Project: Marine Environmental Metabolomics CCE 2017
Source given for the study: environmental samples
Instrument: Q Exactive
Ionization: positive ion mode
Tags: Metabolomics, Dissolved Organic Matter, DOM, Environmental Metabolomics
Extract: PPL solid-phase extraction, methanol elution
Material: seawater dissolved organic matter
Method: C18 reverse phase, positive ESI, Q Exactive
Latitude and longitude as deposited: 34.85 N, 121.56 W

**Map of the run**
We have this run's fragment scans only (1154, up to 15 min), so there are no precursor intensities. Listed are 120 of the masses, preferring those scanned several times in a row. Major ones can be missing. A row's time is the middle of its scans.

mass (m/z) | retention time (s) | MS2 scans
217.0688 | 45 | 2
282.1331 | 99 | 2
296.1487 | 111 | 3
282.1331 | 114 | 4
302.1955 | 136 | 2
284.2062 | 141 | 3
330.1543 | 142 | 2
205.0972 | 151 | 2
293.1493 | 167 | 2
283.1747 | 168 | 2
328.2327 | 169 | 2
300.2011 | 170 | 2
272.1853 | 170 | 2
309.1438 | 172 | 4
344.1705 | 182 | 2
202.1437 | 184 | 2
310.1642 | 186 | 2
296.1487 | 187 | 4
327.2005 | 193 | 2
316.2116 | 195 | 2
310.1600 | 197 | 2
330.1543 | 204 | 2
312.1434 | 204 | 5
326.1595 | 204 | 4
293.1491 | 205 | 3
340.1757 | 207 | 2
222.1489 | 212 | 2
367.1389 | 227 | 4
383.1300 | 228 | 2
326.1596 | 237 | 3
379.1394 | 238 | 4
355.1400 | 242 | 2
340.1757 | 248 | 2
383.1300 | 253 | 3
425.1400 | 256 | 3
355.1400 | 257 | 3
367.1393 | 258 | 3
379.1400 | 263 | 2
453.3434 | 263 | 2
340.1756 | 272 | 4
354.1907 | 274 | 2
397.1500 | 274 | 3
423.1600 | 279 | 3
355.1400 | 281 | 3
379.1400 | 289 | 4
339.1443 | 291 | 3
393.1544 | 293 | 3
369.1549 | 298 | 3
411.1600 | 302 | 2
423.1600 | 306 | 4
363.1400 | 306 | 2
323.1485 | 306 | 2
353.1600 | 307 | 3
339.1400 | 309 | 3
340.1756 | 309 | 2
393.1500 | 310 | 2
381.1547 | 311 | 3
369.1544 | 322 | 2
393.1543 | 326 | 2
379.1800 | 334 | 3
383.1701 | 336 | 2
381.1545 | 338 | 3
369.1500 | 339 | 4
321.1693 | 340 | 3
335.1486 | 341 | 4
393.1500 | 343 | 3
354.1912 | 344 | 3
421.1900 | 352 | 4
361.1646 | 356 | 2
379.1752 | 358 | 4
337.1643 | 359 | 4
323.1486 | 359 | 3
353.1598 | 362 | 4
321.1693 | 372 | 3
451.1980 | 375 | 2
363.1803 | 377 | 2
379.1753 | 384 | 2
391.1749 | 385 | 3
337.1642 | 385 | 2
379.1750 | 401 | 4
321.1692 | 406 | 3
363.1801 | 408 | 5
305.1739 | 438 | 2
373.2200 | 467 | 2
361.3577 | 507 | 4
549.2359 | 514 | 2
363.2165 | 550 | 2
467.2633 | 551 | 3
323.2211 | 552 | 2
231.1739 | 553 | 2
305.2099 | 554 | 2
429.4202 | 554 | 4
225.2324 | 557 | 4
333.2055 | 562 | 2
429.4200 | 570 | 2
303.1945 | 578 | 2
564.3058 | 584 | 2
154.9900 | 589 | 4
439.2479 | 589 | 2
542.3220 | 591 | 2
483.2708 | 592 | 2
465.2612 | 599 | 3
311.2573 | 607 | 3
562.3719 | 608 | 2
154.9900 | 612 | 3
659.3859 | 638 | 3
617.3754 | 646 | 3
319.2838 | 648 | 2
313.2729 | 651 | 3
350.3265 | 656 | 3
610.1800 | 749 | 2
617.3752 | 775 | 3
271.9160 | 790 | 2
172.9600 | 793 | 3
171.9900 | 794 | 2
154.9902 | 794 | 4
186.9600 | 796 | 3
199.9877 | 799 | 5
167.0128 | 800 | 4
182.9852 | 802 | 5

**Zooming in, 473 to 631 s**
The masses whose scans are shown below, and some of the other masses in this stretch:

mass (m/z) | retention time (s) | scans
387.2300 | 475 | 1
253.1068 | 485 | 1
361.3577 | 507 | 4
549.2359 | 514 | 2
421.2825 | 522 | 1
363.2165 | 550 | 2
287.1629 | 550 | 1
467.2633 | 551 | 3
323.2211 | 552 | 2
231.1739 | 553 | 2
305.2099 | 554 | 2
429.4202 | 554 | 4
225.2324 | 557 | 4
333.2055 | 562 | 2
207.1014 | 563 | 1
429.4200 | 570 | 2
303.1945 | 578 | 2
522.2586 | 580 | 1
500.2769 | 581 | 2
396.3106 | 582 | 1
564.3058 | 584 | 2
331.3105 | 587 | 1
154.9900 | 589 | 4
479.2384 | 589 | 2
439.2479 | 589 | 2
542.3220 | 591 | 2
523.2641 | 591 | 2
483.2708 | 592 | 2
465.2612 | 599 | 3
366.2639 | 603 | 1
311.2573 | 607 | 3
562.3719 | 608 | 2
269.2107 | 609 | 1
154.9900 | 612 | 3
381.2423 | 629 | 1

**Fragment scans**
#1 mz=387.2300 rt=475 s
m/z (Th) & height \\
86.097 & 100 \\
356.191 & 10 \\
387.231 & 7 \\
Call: By mass alone: 86.097 C5H12N+. Tentative formulas, best first: C19H35N2O4S+ 0.09.

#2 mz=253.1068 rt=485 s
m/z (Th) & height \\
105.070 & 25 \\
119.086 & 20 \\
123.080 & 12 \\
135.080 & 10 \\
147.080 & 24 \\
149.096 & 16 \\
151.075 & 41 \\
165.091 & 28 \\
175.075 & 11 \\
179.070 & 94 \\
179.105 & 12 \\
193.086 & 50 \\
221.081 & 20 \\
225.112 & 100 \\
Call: The ion is C13H17O5+.
Annotated peaks:
  225.112 C12H17O4+ (loss of CO)
  221.081 C12H13O4+ (loss of CH4O)
  193.086 C11H13O3+ (loss of C2H4O2)
  179.070 C10H11O3+ (loss of C3H6O2)
  175.075 C11H11O2+ (loss of C2H6O3)
  165.091 C10H13O2+ (loss of C3H4O3)
  151.075 C9H11O2+
  149.096 C10H13O+
  147.080 C10H11O+
  135.080 C9H11O+
  123.080 C8H11O+
  119.086 C9H11+
  105.070 C8H9+

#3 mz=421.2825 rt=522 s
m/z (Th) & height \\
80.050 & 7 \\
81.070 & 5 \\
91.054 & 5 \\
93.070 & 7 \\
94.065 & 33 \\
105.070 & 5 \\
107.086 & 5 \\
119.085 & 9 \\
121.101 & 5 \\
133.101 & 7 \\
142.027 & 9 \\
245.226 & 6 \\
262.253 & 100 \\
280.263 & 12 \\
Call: C20H42N2O5P+; most likely C20H41N2O5P as [M+H]+. No structure assigned. Likely class: Organic phosphoric acids and derivatives.
Chance of each structure for C20H41N2O5P [M+H]+:
  CCCCCCCCCC=CCCC=CC(O)C(N)COP(=O)(O)OCCN (in silico) 16%
  something else 84%
Annotated peaks:
  280.263 C18H34NO+
  262.253 C18H32N+
  245.226 C18H29+
  142.027 C2H9NO4P+
  133.101 C10H13+
  121.101 C9H13+
  119.085 C9H11+
  107.086 C8H11+
  105.070 C8H9+
  94.065 C6H8N+
  93.070 C7H9+
  91.054 C7H7+
  81.070 C6H9+
  80.050 C5H6N+

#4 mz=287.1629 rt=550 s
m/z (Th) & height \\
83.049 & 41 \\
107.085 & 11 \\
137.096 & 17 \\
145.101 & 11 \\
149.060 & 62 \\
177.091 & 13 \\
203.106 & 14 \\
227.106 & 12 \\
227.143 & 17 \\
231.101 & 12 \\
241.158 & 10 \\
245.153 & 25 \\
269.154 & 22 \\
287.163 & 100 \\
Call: The ion is C18H23O3+.
Annotated peaks:
  287.163 C18H23O3+ precursor
  269.154 C18H21O2+ (loss of H2O)
  245.153 C16H21O2+ (loss of C2H2O)
  241.158 C17H21O+ (loss of CH2O2)
  231.101 C14H15O3+ (loss of C4H8)
  227.143 C16H19O+ (loss of C2H4O2)
  227.106 C15H15O2+ (loss of C3H8O)
  203.106 C13H15O2+ (loss of C5H8O)
  177.091 C11H13O2+
  149.060 C9H9O2+
  137.096 C9H13O+
  107.085 C8H11+
  83.049 C5H7O+

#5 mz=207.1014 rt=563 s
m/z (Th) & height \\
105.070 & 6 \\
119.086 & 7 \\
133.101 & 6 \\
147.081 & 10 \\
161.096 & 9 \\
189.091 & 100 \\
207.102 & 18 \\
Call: C12H15O3+; most likely C12H14O3 as [M+H]+. No structure assigned.
Annotated peaks:
  207.102 C12H15O3+ precursor
  189.091 C12H13O2+ (loss of H2O)
  161.096 C11H13O+ (loss of CH2O2)
  147.081 C10H11O+ (loss of C2H4O2)
  133.101 C10H13+ (loss of C2H2O3)
  119.086 C9H11+ (loss of C3H4O3)
  105.070 C8H9+

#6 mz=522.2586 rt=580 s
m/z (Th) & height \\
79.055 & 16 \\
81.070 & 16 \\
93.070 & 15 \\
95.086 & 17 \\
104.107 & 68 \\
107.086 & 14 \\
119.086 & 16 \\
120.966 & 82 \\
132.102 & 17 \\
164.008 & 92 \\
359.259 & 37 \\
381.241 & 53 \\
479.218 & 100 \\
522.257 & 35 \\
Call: The ion is C25H42NNaO7P+. Likely class: Glycerophospholipids.
Annotated peaks:
  522.257 C25H42NNaO7P+ precursor
  479.218 C23H37NaO7P+ (loss of C2H5N)
  359.259 C23H35O3+
  164.008 C2H8NNaO4P+
  132.102 C6H14NO2+
  119.086 C9H11+
  107.086 C8H11+
  104.107 C5H14NO+
  95.086 C7H11+
  93.070 C7H9+
  81.070 C6H9+
  79.055 C6H7+

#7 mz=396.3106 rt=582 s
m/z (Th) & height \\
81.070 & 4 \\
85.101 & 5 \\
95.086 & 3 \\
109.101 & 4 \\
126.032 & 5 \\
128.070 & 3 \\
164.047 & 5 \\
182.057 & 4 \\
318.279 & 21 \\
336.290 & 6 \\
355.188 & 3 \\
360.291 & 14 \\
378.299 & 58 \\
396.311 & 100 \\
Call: The ion is C23H42NO4+.
Annotated peaks:
  396.311 C23H42NO4+ precursor
  378.299 C23H40NO3+ (loss of H2O)
  360.291 C23H38NO2+ (loss of 2 H2O)
  336.290 C21H38NO2+ (loss of C2H4O2)
  318.279 C21H36NO+ (loss of C2H6O3)
  128.070 C6H10NO2+
  109.101 C8H13+
  95.086 C7H11+
  85.101 C6H13+
  81.070 C6H9+

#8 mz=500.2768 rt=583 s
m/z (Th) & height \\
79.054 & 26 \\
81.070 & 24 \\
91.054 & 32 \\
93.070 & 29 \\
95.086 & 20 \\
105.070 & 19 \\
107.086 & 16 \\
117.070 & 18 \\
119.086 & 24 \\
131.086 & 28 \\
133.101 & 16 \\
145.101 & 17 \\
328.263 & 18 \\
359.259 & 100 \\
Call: Fragments are those of a lysophosphatidylethanolamine. Mass fits LPE 20:5, C25H42NO7P, as [M+H]+. Double-bond position and branching are not determined.
Annotated peaks:
  359.259 C23H35O3+
  328.263 C22H34NO+
  133.101 C10H13+
  131.086 C10H11+
  119.086 C9H11+
  117.070 C9H9+
  107.086 C8H11+
  105.070 C8H9+
  95.086 C7H11+
  93.070 C7H9+
  91.054 C7H7+
  81.070 C6H9+
  79.054 C6H7+

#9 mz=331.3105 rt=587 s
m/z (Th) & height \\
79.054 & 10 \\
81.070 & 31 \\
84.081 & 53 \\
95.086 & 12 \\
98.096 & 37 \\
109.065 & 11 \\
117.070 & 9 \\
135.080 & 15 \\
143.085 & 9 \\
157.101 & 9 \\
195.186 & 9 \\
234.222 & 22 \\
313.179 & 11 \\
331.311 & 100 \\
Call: The ion is C22H39N2+.
Annotated peaks:
  331.311 C22H39N2+ precursor
  234.222 C16H28N+ (loss of C6H11N)
  195.186 C12H23N2+
  157.101 C12H13+
  143.085 C11H11+
  117.070 C9H9+
  98.096 C6H12N+
  95.086 C7H11+
  84.081 C5H10N+
  81.070 C6H9+
  79.054 C6H7+

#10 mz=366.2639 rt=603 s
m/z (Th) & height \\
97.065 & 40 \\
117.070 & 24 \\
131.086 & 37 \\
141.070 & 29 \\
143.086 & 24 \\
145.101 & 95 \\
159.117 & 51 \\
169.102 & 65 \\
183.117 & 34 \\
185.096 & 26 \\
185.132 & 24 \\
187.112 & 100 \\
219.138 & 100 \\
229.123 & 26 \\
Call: The ion is C21H36NO4+.
Annotated peaks:
  219.138 C14H19O2+
  187.112 C13H15O+
  185.132 C14H17+
  185.096 C13H13O+
  183.117 C14H15+
  169.102 C13H13+
  159.117 C12H15+
  143.086 C11H11+
  141.070 C11H9+
  131.086 C10H11+
  117.070 C9H9+
  97.065 C6H9O+

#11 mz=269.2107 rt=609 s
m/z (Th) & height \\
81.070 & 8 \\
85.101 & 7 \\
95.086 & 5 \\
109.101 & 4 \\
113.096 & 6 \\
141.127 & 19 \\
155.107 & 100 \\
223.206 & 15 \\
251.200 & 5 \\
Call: The ion is C16H29O3+.
Annotated peaks:
  251.200 C16H27O2+ (loss of H2O)
  223.206 C15H27O+ (loss of CH2O2)
  155.107 C9H15O2+
  141.127 C9H17O+
  113.096 C7H13O+
  109.101 C8H13+
  95.086 C7H11+
  85.101 C6H13+
  81.070 C6H9+

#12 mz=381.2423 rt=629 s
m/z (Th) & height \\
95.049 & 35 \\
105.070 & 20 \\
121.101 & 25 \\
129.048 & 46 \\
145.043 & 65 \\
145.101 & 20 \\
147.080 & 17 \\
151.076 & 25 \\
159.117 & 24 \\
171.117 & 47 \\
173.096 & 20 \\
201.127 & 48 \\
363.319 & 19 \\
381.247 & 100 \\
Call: Best ion formula, uncertain: C25H33O3+.
Annotated peaks:
  201.127 C14H17O+
  173.096 C12H13O+
  171.117 C13H15+
  159.117 C12H15+
  151.076 C9H11O2+
  147.080 C10H11O+
  121.101 C9H13+
  105.070 C8H9+
  95.049 C6H7O+

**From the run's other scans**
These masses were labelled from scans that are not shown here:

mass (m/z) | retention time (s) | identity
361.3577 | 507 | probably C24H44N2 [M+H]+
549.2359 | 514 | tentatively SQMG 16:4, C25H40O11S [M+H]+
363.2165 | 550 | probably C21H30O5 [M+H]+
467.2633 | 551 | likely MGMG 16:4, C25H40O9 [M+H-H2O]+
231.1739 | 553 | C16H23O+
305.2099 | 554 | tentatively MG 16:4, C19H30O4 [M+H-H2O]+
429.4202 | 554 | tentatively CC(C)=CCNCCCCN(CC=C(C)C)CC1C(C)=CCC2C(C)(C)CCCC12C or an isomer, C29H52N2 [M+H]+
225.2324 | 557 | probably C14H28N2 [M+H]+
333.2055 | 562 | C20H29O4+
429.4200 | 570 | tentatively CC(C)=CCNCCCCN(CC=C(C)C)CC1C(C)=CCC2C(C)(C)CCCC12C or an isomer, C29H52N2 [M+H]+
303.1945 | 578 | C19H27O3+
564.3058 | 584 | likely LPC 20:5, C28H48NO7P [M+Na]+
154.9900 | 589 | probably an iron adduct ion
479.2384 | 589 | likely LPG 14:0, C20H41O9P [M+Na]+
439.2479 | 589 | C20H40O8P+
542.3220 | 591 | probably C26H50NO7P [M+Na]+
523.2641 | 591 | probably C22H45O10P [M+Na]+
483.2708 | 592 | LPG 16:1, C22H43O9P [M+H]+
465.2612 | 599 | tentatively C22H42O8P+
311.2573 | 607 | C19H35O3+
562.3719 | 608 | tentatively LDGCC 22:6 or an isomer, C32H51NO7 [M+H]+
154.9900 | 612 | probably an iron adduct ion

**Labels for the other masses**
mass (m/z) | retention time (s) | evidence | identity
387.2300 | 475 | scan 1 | unassigned
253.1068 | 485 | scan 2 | C13H17O5+
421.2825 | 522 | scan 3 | probably C20H41N2O5P [M+H]+
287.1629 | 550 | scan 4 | C18H23O3+
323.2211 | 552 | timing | probably [M+H]+ of the molecule that gives 305.2099 (tentatively MG 16:4)
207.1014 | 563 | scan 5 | probably C12H14O3 [M+H]+
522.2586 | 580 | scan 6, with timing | probably [M+Na]+ of the molecule that gives 500.2769 (LPE 20:5)
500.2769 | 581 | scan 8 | LPE 20:5, C25H42NO7P [M+H]+
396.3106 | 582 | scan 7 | C23H42NO4+
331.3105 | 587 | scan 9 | C22H39N2+
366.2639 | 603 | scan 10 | C21H36NO4+
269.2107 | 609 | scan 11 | C16H29O3+
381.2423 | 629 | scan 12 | tentatively C25H33O3+

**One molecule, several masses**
- At 554 s, 2 masses probably come from one molecule, tentatively MG 16:4 (C19H30O4): 305.2099 [M+H-H2O]+ and 323.2211 [M+H]+.
- At 581 s, 2 masses probably come from one molecule, LPE 20:5 (C25H42NO7P): 500.2769 [M+H]+ and 522.2586 [M+Na]+.